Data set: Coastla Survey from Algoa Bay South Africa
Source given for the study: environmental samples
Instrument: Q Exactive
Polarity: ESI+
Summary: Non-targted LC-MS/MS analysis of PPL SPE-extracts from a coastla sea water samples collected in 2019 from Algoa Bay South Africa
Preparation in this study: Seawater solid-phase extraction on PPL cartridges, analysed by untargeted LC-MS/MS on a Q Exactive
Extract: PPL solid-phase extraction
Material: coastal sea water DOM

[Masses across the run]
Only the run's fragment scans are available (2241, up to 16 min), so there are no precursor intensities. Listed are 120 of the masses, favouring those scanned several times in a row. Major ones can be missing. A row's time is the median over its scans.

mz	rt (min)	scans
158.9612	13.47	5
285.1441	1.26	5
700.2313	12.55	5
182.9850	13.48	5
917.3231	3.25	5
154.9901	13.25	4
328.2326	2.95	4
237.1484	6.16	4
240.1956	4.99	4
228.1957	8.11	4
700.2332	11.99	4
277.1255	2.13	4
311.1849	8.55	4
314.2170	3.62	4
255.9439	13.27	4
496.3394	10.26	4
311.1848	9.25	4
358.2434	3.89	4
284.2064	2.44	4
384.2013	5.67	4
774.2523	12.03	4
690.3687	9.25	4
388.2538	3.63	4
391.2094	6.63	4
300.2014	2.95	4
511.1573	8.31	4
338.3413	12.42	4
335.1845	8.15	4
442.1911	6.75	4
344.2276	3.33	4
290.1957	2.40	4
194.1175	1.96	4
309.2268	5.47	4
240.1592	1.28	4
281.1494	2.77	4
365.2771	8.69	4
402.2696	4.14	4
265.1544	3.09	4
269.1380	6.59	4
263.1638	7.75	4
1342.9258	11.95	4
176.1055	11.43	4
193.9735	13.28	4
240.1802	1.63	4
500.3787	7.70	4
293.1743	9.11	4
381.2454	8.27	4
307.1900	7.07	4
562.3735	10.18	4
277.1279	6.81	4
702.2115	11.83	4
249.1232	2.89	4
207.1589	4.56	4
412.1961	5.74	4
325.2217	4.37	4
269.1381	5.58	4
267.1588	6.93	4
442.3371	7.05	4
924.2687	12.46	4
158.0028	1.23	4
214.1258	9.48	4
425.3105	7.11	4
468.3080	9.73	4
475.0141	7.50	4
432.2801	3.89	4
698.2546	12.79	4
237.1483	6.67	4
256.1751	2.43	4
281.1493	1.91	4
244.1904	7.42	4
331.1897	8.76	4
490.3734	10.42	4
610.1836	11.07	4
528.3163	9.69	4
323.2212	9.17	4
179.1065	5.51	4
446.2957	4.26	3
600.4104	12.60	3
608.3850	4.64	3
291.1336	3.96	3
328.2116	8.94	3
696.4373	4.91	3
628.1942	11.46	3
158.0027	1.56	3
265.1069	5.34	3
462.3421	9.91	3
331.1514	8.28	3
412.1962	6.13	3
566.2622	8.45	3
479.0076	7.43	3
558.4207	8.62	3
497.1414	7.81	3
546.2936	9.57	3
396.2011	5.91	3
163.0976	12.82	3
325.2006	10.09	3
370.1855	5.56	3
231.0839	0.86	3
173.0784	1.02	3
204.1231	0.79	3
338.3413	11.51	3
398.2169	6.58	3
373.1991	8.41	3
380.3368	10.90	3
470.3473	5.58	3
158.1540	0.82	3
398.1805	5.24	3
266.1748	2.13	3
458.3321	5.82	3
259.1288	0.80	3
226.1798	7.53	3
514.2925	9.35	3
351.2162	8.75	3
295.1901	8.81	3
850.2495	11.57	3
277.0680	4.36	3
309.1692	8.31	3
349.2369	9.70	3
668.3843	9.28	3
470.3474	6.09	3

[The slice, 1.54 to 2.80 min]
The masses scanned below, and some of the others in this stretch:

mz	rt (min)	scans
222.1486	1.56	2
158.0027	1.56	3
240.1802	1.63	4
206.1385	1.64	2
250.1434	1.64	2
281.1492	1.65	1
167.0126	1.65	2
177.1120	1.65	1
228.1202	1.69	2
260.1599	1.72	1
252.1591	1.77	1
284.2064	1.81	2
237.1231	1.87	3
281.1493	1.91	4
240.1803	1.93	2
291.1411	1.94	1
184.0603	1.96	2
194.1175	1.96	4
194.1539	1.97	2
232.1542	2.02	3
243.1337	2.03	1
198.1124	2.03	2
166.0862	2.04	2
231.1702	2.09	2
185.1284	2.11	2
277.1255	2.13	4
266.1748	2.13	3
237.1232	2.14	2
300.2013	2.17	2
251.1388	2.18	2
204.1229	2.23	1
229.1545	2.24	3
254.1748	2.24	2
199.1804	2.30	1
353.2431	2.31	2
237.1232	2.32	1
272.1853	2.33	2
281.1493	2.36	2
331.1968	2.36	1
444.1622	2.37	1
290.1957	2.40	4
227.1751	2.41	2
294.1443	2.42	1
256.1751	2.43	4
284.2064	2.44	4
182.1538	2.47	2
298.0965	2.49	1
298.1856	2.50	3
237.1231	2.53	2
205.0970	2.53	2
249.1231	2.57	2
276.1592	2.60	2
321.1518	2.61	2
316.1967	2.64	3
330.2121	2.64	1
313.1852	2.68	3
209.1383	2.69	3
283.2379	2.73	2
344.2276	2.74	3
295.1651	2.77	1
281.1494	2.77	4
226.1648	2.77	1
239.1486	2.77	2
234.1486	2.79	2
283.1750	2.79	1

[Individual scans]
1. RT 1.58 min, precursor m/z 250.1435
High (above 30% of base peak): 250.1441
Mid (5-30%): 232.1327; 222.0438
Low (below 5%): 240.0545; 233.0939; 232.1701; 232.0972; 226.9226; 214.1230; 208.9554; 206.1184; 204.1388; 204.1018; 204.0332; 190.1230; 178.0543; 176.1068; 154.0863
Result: Ion formula probably C14H20NO3+.

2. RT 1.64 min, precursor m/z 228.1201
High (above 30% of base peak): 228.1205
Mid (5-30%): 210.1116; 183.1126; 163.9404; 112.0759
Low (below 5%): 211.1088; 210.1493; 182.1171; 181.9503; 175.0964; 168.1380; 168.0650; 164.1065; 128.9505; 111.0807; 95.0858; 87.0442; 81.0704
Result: Reads as inorganic or metal-containing ion. A better scan would help confirm this.

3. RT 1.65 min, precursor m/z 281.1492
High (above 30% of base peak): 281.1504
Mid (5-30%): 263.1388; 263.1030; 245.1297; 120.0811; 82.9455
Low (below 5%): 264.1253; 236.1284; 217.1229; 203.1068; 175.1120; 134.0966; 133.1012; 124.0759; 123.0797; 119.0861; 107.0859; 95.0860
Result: The ion is C14H21N2O4+. A better scan would help confirm this.
Peaks:
m/z 281.1504 precursor
m/z 263.1388 C14H19N2O3+ (H2O lost)
m/z 245.1297 C14H17N2O2+ (2 H2O lost)
m/z 236.1284 C13H18NO3+ (CH3NO lost)
m/z 203.1068 C13H15O2+ (CH6N2O2 lost)
m/z 175.1120 C12H15O+ (C2H6N2O3 lost)
m/z 134.0966 C9H12N+ (C5H9NO4 lost)
m/z 133.1012 C10H13+ (C4H8N2O4 lost)
m/z 124.0759 C7H10NO+ (C7H11NO3 lost)
m/z 120.0811 C8H10N+ (C6H11NO4 lost)
m/z 119.0861 C9H11+ (C5H10N2O4 lost)
m/z 107.0859 C8H11+ (C6H10N2O4 lost)
m/z 95.0860 C7H11+ (C7H10N2O4 lost)

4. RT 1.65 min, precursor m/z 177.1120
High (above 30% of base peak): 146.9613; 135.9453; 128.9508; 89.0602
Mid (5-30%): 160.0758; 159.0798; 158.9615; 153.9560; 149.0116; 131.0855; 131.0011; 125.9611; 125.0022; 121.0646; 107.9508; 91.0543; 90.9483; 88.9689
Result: The ion is C8H17O4+. Some main peaks are unassigned, so the spectrum may be mixed.

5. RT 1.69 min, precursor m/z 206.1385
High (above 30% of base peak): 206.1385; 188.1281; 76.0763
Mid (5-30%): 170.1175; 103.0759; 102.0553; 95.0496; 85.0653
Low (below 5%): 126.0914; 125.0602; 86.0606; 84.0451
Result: Level 2: Dexpanthenol | C9H19NO4 | [M+H]+ | CC(C)(CO)C(O)C(=O)NCCCO.
Peaks:
m/z 206.1385 precursor
m/z 188.1281 C9H18NO3+ (H2O lost)
m/z 170.1175 C9H16NO2+ (2 H2O lost)
m/z 103.0759 C5H11O2+ (piece *C(O)C(C)(C)CO)
m/z 102.0553 C4H8NO2+ (piece *C(=O)NCCCO)
m/z 95.0496 C6H7O+
m/z 86.0606 C4H8NO+ (C5H12O3 lost)
m/z 85.0653 C5H9O+ (C4H11NO3 lost)
m/z 84.0451 C4H6NO+
m/z 76.0763 C3H10NO+ (C6H10O3 lost)

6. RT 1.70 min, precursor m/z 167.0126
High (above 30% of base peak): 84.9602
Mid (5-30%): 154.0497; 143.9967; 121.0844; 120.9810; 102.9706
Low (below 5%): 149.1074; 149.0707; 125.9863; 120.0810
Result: Reads as inorganic or metal-containing ion.

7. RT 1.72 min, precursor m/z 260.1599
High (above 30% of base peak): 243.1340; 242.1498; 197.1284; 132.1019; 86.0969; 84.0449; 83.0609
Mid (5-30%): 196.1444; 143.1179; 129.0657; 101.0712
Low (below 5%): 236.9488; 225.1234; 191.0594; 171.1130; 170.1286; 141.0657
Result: Ion C11H22N3O4+, likely [M+H]+ of C11H21N3O4; structure open.
Possible structures for C11H21N3O4 [M+H]+ (probability):
0.10 Gln-Ile, CCC(C)C(NC(=O)C(N)CCC(N)=O)C(=O)O
0.06 Gln-Leu, CC(C)CC(NC(=O)C(N)CCC(N)=O)C(=O)O
0.84 other
Peaks:
m/z 243.1340 C11H19N2O4+ (NH3 lost)
m/z 242.1498 C11H20N3O3+ (H2O lost)
m/z 225.1234 C11H17N2O3+ (H2O + NH3 lost)
m/z 197.1284 C10H17N2O2+ (CH5NO2 lost)
m/z 196.1444 C10H18N3O+ (CH2O2 + H2O lost)
m/z 143.1179 C7H15N2O+ (C4H7NO3 lost)
m/z 132.1019 C6H14NO2+ (C5H8N2O2 lost)
m/z 129.0657 C5H9N2O2+ (C6H13NO2 lost)
m/z 101.0712 C4H9N2O+ (C7H13NO3 lost)
m/z 86.0969 C5H12N+ (C6H10N2O4 lost)
m/z 84.0449 C4H6NO+ (C7H16N2O3 lost)
m/z 83.0609 C4H7N2+ (C7H15NO4 lost)

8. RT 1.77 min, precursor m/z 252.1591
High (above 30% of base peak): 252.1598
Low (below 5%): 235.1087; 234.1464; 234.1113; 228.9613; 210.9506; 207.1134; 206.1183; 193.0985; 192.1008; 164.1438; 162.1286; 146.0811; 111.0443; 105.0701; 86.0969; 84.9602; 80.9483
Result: Ion formula probably C14H22NO3+.

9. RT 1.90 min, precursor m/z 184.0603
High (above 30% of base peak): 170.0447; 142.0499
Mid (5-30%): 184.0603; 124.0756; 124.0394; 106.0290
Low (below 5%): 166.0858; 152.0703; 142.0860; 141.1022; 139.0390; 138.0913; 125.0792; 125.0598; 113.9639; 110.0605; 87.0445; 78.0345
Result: Ion C8H10NO4+, likely [M+H]+ of C8H9NO4; structure open.
Possible structures for C8H9NO4 [M+H]+ (probability):
0.16 methyl 5-(dihydroxymethyl)pyridine-2-carboxylate, COC(=O)c1ccc(C(O)O)cn1
0.84 other
Peaks:
m/z 184.0603 precursor
m/z 170.0447 C7H8NO4+ (CH2 lost)
m/z 142.0499 C6H8NO3+ (C2H2O lost)
m/z 124.0394 C6H6NO2+ (C2H4O2 lost)
m/z 110.0605 C6H8NO+ (C2H2O3 lost)
m/z 106.0290 C6H4NO+ (C2H6O3 lost)

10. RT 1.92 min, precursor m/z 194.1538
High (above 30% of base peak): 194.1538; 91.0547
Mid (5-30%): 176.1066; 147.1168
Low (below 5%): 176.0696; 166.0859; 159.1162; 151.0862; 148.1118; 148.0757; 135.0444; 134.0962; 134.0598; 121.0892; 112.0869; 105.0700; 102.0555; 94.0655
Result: Ion C12H20NO+, likely [M+H]+ of C12H19NO; structure open.
Peaks:
m/z 194.1538 precursor
m/z 159.1162 C12H15+ (H2O + NH3 lost)
m/z 148.1118 C10H14N+ (C2H6O lost)
m/z 147.1168 C11H15+ (CH5NO lost)
m/z 134.0962 C9H12N+ (C3H8O lost)
m/z 105.0700 C8H9+ (C4H11NO lost)
m/z 91.0547 C7H7+ (C5H13NO lost)

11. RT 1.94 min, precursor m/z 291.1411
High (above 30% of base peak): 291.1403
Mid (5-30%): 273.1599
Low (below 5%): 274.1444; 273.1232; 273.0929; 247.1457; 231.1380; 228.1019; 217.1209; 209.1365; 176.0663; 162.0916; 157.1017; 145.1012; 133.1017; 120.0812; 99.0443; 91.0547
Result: Low-mass fragments fit 157.1017 C12H13+, 145.1012 C11H13+, 133.1017 C10H13+, 99.0443 C5H7O2+, 91.0547 C7H7+. No confident formula. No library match.

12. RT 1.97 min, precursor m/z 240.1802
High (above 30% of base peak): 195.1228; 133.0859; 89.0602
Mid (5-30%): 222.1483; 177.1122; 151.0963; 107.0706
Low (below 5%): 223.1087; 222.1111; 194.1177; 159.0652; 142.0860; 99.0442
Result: Ion C10H26NO5+, likely [M+NH4]+ of C10H22O5; structure open. Class: Organooxygen compounds.
Possible structures for C10H22O5 [M+NH4]+ (probability):
0.43 3,6,9,12-Tetraoxatetradecan-1-ol, CCOCCOCCOCCOCCO
0.57 other
Peaks:
m/z 195.1228 C8H19O5+ (C2H7N lost)
m/z 177.1122 C8H17O4+
m/z 151.0963 C6H15O4+ (C4H11NO lost)
m/z 107.0706 C4H11O3+ (C6H15NO2 lost)
m/z 89.0602 C4H9O2+

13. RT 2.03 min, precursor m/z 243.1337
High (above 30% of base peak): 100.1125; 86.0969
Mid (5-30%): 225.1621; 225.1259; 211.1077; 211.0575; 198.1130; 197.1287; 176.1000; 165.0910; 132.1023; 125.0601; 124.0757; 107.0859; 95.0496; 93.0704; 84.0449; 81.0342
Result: Ion C11H19N2O4+, likely [M+H]+ of C11H18N2O4; structure open.
Peaks:
m/z 211.1077 C10H15N2O3+ (CH4O lost)
m/z 198.1130 C10H16NO3+ (CH3NO lost)
m/z 197.1287 C10H17N2O2+ (CH2O2 lost)
m/z 165.0910 C10H13O2+ (CH6N2O2 lost)
m/z 132.1023 C6H14NO2+ (C5H5NO2 lost)
m/z 125.0601 C7H9O2+ (C4H10N2O2 lost)
m/z 124.0757 C7H10NO+ (C4H9NO3 lost)
m/z 107.0859 C8H11+ (C3H8N2O4 lost)
m/z 100.1125 C6H14N+ (C5H5NO4 lost)
m/z 95.0496 C6H7O+ (C5H12N2O3 lost)
m/z 93.0704 C7H9+ (C4H10N2O4 lost)
m/z 86.0969 C5H12N+ (C6H7NO4 lost)
m/z 84.0449 C4H6NO+ (C7H13NO3 lost)
m/z 81.0342 C5H5O+ (C6H14N2O3 lost)

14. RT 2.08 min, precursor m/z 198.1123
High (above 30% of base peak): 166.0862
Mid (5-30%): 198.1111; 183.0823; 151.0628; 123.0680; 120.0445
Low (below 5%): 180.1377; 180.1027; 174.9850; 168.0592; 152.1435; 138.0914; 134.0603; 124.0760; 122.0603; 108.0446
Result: The ion is C10H16NO3+.
Peaks:
m/z 198.1111 precursor
m/z 166.0862 C9H12NO2+ (CH4O lost)
m/z 151.0628 C8H9NO2+•
m/z 122.0603 C7H8NO+ (C3H8O2 lost)
m/z 120.0445 C7H6NO+

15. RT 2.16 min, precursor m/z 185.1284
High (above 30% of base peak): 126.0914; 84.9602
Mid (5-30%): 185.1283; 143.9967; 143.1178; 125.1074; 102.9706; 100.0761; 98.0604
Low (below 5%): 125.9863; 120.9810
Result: Ion C9H17N2O2+, likely [M+H]+ of C9H16N2O2; structure open.
Possible structures for C9H16N2O2 [M+H]+ (probability):
0.51 N-[3-(2-oxopyrrolidin-1-yl)propyl]acetamide, CC(=O)NCCCN1CCCC1=O
0.49 other
Peaks:
m/z 185.1283 precursor
m/z 143.1178 C7H15N2O+ (C2H2O lost)
m/z 126.0914 C7H12NO+ (C2H5NO lost)
m/z 125.1074 C7H13N2+ (C2H4O2 lost)
m/z 100.0761 C5H10NO+ (C4H7NO lost)
m/z 98.0604 C5H8NO+ (C4H9NO lost)

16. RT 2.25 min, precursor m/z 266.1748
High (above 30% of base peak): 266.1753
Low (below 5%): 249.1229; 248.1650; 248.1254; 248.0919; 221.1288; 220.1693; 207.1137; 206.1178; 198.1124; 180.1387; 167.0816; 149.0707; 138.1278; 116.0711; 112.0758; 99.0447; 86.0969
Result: The ion is C15H24NO3+.
Peaks:
m/z 266.1753 precursor
m/z 248.1650 C15H22NO2+ (H2O lost)
m/z 220.1693 C14H22NO+ (CH2O2 lost)
m/z 206.1178 C12H16NO2+ (C3H8O lost)
m/z 198.1124 C10H16NO3+ (C5H8 lost)
m/z 180.1387 C11H18NO+ (C4H6O2 lost)
m/z 138.1278 C9H16N+ (C6H8O3 lost)
m/z 116.0711 C5H10NO2+ (C10H14O lost)
m/z 112.0758 C6H10NO+ (C9H14O2 lost)
m/z 99.0447 C5H7O2+ (C10H17NO lost)
m/z 86.0969 C5H12N+ (C10H12O3 lost)

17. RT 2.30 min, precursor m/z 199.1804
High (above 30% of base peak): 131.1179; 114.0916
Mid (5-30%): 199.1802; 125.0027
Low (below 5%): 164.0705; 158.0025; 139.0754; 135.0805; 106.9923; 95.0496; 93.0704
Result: Ion C11H23N2O+, likely [M+H]+ of C11H22N2O; structure open.
Possible structures for C11H22N2O [M+H]+ (probability):
0.16 CC(=O)NCCCCNC1CCCC1
0.84 other
Peaks:
m/z 199.1802 precursor
m/z 131.1179 C6H15N2O+ (C5H8 lost)
m/z 114.0916 C6H12NO+ (C5H11N lost)

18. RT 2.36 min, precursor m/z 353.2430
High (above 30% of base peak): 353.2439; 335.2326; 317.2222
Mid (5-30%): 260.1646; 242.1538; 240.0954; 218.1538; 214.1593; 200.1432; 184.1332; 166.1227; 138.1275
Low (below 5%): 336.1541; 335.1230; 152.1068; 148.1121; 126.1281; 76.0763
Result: Ion C19H33N2O4+, likely [M+H]+ of C19H32N2O4; structure open.
Peaks:
m/z 353.2439 precursor
m/z 335.2326 C19H31N2O3+ (H2O lost)
m/z 317.2222 C19H29N2O2+ (2 H2O lost)
m/z 260.1646 C16H22NO2+
m/z 242.1538 C16H20NO+
m/z 218.1538 C14H20NO+ (C5H13NO3 lost)
m/z 184.1332 C10H18NO2+ (C9H15NO2 lost)
m/z 166.1227 C10H16NO+ (C9H17NO3 lost)
m/z 152.1068 C9H14NO+
m/z 148.1121 C10H14N+
m/z 138.1275 C9H16N+

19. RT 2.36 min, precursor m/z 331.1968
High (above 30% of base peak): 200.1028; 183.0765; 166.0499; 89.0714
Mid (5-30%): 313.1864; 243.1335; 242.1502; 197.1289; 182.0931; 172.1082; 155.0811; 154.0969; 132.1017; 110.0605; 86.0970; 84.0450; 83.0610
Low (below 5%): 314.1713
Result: Ion C14H27N4O5+, likely [M+H]+ of C14H26N4O5; structure open.
Peaks:
m/z 314.1713 C14H24N3O5+ (NH3 lost)
m/z 243.1335 C11H19N2O4+ (C3H8N2O lost)
m/z 242.1502 C11H20N3O3+ (C3H7NO2 lost)
m/z 200.1028 C8H14N3O3+ (C6H13NO2 lost)
m/z 197.1289 C10H17N2O2+ (C4H10N2O3 lost)
m/z 183.0765 C8H11N2O3+ (C6H16N2O2 lost)
m/z 182.0931 C8H12N3O2+ (C6H15NO3 lost)
m/z 172.1082 C7H14N3O2+ (C7H13NO3 lost)
m/z 166.0499 C8H8NO3+
m/z 155.0811 C7H11N2O2+ (C7H16N2O3 lost)
m/z 154.0969 C7H12N3O+ (C7H15NO4 lost)
m/z 132.1017 C6H14NO2+ (C8H13N3O3 lost)
m/z 110.0605 C6H8NO+
m/z 89.0714 C3H9N2O+
m/z 86.0970 C5H12N+
m/z 84.0450 C4H6NO+
m/z 83.0610 C4H7N2+

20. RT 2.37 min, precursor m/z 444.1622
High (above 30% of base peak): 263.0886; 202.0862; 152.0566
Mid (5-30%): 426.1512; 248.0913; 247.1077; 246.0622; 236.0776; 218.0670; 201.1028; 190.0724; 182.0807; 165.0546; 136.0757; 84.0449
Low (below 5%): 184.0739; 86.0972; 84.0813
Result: Ion C19H22N7O6+, likely [M+H]+ of C19H21N7O6; structure open. Class: Carboxylic acids and derivatives.
Peaks:
m/z 263.0886 C10H11N6O3+ (C9H11NO3 lost)
m/z 248.0913 C13H14NO4+ (C6H8N6O2 lost)
m/z 247.1077 C13H15N2O3+ (C6H7N5O3 lost)
m/z 246.0622 C10H8N5O3+ (C9H14N2O3 lost)
m/z 236.0776 C9H10N5O3+
m/z 202.0862 C12H12NO2+
m/z 201.1028 C12H13N2O+
m/z 190.0724 C8H8N5O+
m/z 182.0807 C9H12NO3+
m/z 165.0546 C9H9O3+
m/z 152.0566 C5H6N5O+
m/z 136.0757 C8H10NO+
m/z 86.0972 C5H12N+
m/z 84.0449 C4H6NO+

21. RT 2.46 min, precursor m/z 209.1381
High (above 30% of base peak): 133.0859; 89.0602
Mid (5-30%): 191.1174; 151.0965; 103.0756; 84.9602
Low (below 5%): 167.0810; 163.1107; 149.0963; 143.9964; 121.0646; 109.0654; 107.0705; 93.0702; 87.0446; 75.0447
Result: Ion C9H21O5+, likely [M+H]+ of C9H20O5; structure open. Class: Organooxygen compounds.
Peaks:
m/z 151.0965 C6H15O4+ (C3H6O lost)
m/z 133.0859 C6H13O3+ (C3H8O2 lost)
m/z 103.0756 C5H11O2+ (C4H10O3 lost)
m/z 89.0602 C4H9O2+ (C5H12O3 lost)
m/z 75.0447 C3H7O2+ (C6H14O3 lost)

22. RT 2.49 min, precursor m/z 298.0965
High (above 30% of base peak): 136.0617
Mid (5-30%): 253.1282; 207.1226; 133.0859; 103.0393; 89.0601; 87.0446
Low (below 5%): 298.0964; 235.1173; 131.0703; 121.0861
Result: Tentatively 5'-methylthioadenosine, CSCC1OC(n2cnc3c(N)ncnc32)C(O)C1O (C11H15N5O3S, [M+H]+). Class: 5'-deoxyribonucleosides.
Possible structures for C11H15N5O3S [M+H]+ (probability):
0.64 5'-methylthioadenosine, CSCC1OC(n2cnc3c(N)ncnc32)C(O)C1O
0.04 CSCC1OCC(O)(n2cnc3c(N)ncnc32)C1O
0.32 other
Peaks:
m/z 298.0964 precursor
m/z 136.0617 C5H6N5+ (C6H10O3S lost)
m/z 131.0703 C6H11O3+ (C5H5N5S lost)
m/z 103.0393 C4H7O3+ (C7H9N5S lost)
m/z 87.0446 C4H7O2+

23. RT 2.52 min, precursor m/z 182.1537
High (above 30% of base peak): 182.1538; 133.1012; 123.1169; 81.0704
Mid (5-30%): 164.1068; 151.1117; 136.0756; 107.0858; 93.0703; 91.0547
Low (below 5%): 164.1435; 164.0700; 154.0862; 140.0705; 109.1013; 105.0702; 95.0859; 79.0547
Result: The ion is C11H20NO+.
Peaks:
m/z 182.1538 precursor
m/z 164.1435 C11H18N+ (H2O lost)
m/z 151.1117 C10H15O+ (CH5N lost)
m/z 133.1012 C10H13+
m/z 123.1169 C9H15+ (C2H5NO lost)
m/z 109.1013 C8H13+ (C3H7NO lost)
m/z 107.0858 C8H11+ (C3H9NO lost)
m/z 105.0702 C8H9+
m/z 95.0859 C7H11+ (C4H9NO lost)
m/z 93.0703 C7H9+ (C4H11NO lost)
m/z 91.0547 C7H7+
m/z 81.0704 C6H9+ (C5H11NO lost)
m/z 79.0547 C6H7+ (C5H13NO lost)

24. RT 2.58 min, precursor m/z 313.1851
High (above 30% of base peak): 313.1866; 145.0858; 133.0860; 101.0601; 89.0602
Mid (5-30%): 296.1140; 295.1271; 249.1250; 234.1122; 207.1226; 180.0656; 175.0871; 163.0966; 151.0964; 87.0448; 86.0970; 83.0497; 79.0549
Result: Ion C13H29O8+, likely [M+H]+ of C13H28O8; structure open. Class: Glycerolipids.
Peaks:
m/z 313.1866 precursor
m/z 207.1226 C9H19O5+ (C4H10O3 lost)
m/z 163.0966 C7H15O4+ (C6H14O4 lost)
m/z 151.0964 C6H15O4+ (C7H14O4 lost)
m/z 145.0858 C7H13O3+
m/z 133.0860 C6H13O3+ (C7H16O5 lost)
m/z 101.0601 C5H9O2+
m/z 89.0602 C4H9O2+
m/z 87.0448 C4H7O2+
m/z 83.0497 C5H7O+
m/z 79.0549 C6H7+

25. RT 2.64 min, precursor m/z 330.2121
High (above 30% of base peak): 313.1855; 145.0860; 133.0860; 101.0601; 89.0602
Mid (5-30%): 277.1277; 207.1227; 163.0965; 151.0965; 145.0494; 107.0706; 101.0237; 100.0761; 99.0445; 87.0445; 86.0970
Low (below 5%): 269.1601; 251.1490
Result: Appears at about the same time as scan 24, and the two masses fit one molecule, C13H28O8, as [M+H]+ there and [M+NH4]+ here. That would make the ion C13H32NO8+.
Possible structures for C13H28O8 [M+NH4]+ (probability):
0.07 OCCOCCOCCOCC(O)COCCOCCO (in silico)
0.04 OCCOCCOCCOCCOCC(O)COCCO (in silico)
0.03 pentaerythritol ethoxylate (3/4 EO/OH), OCCOCC(COCCO)(COCCO)COCCO
0.86 other
Peaks:
m/z 313.1855 C13H29O8+ (NH3 lost)
m/z 269.1601 C11H25O7+ (C2H7NO lost)
m/z 251.1490 C11H23O6+
m/z 163.0965 C7H15O4+
m/z 151.0965 C6H15O4+ (C7H17NO4 lost)
m/z 145.0860 C7H13O3+
m/z 145.0494 C6H9O4+
m/z 133.0860 C6H13O3+
m/z 107.0706 C4H11O3+
m/z 101.0601 C5H9O2+
m/z 101.0237 C4H5O3+
m/z 99.0445 C5H7O2+
m/z 89.0602 C4H9O2+
m/z 87.0445 C4H7O2+

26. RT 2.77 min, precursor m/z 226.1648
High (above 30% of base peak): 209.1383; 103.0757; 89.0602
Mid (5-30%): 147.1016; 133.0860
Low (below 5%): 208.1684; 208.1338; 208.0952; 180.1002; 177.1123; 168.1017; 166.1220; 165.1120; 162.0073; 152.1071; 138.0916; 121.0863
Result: This mass peaks at the same time as that of scan 21, and together they fit one molecule, C9H20O5, as [M+H]+ there and [M+NH4]+ here. Tentatively COCCOCCOCCOCCO (C9H20O5, [M+NH4]+). Class: Organooxygen compounds.
Possible structures for C9H20O5 [M+NH4]+ (probability):
0.70 COCCOCCOCCOCCO
0.30 other
Peaks:
m/z 209.1383 C9H21O5+ (NH3 lost)
m/z 165.1120 C7H17O4+ (C2H7NO lost)
m/z 147.1016 C7H15O3+
m/z 133.0860 C6H13O3+
m/z 103.0757 C5H11O2+
m/z 89.0602 C4H9O2+

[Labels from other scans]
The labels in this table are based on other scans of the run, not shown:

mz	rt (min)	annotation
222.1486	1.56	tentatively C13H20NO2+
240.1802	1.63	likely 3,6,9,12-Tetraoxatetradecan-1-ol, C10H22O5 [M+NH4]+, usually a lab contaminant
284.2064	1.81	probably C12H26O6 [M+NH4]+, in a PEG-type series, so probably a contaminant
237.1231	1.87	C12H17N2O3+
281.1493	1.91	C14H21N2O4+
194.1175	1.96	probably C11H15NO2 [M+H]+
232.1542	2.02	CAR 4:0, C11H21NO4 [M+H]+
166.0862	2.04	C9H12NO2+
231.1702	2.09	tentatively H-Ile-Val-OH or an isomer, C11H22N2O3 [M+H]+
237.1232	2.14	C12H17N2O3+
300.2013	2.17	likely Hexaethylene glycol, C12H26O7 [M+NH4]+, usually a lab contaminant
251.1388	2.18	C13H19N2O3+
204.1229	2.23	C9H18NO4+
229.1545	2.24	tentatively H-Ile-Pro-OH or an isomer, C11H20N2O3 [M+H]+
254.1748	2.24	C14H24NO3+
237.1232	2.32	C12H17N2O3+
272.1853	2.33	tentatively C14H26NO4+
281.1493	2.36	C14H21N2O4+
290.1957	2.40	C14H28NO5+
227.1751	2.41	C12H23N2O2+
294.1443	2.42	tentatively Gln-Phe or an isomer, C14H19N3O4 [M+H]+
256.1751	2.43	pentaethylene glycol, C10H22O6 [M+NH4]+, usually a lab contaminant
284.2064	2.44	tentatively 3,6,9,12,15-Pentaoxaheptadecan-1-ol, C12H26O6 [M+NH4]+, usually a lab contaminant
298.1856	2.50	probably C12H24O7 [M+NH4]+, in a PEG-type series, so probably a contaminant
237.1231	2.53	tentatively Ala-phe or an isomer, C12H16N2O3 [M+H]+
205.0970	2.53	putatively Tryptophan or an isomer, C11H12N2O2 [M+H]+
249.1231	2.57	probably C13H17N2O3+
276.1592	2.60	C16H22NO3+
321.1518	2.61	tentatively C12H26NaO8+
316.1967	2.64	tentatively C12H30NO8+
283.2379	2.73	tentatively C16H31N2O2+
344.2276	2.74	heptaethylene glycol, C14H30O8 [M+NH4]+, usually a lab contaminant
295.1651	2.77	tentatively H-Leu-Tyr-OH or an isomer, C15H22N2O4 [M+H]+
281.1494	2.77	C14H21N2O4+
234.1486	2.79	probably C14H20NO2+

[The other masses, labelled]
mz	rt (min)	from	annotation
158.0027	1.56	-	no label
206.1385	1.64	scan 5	putatively Dexpanthenol, C9H19NO4 [M+H]+
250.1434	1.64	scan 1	tentatively C14H20NO3+
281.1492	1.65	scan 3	probably C14H21N2O4+
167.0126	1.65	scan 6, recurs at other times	probably an inorganic or metal-containing ion (perhaps background, or a peak's tail)
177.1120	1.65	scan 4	probably C8H17O4+ (the spectrum may be mixed)
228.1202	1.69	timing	probably [M+Na]+ of the molecule that gives 206.1385 (putatively Dexpanthenol)
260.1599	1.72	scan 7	probably C11H21N3O4 [M+H]+
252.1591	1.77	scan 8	tentatively C14H22NO3+
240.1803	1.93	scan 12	probably C10H22O5 [M+NH4]+, in a PEG-type series, so probably a contaminant
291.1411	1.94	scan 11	no label
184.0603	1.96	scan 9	probably C8H9NO4 [M+H]+
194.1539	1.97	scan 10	probably C12H19NO [M+H]+
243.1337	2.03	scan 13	probably C11H18N2O4 [M+H]+
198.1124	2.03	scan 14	C10H16NO3+
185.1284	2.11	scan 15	probably C9H16N2O2 [M+H]+
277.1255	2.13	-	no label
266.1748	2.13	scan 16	C15H24NO3+
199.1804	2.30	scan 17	probably C11H22N2O [M+H]+
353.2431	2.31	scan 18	probably C19H32N2O4 [M+H]+
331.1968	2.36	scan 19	probably C14H26N4O5 [M+H]+
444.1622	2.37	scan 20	probably C19H21N7O6 [M+H]+
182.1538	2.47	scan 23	C11H20NO+
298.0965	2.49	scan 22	tentatively 5'-methylthioadenosine, C11H15N5O3S [M+H]+
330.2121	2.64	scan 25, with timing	probably [M+NH4]+ of the molecule that gives 313.1852 (C13H28O8)
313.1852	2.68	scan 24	probably C13H28O8 [M+H]+
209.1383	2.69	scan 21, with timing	probably [M+H]+ of the molecule that gives 226.1648 (tentatively COCCOCCOCCOCCO), usually a lab contaminant
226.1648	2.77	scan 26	tentatively COCCOCCOCCOCCO, C9H20O5 [M+NH4]+, usually a lab contaminant
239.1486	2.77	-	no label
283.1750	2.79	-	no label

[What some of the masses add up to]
- At 1.64 min, 2 masses probably come from one molecule, putatively Dexpanthenol (C9H19NO4): 206.1385 [M+H]+ and 228.1202 [M+Na]+.
- At 2.68 min, 2 masses probably come from one molecule, C13H28O8: 313.1852 [M+H]+ and 330.2121 [M+NH4]+.
- At 2.77 min, 2 masses probably come from one molecule, tentatively COCCOCCOCCOCCO (C9H20O5), usually a lab contaminant: 226.1648 [M+NH4]+ and 209.1383 [M+H]+.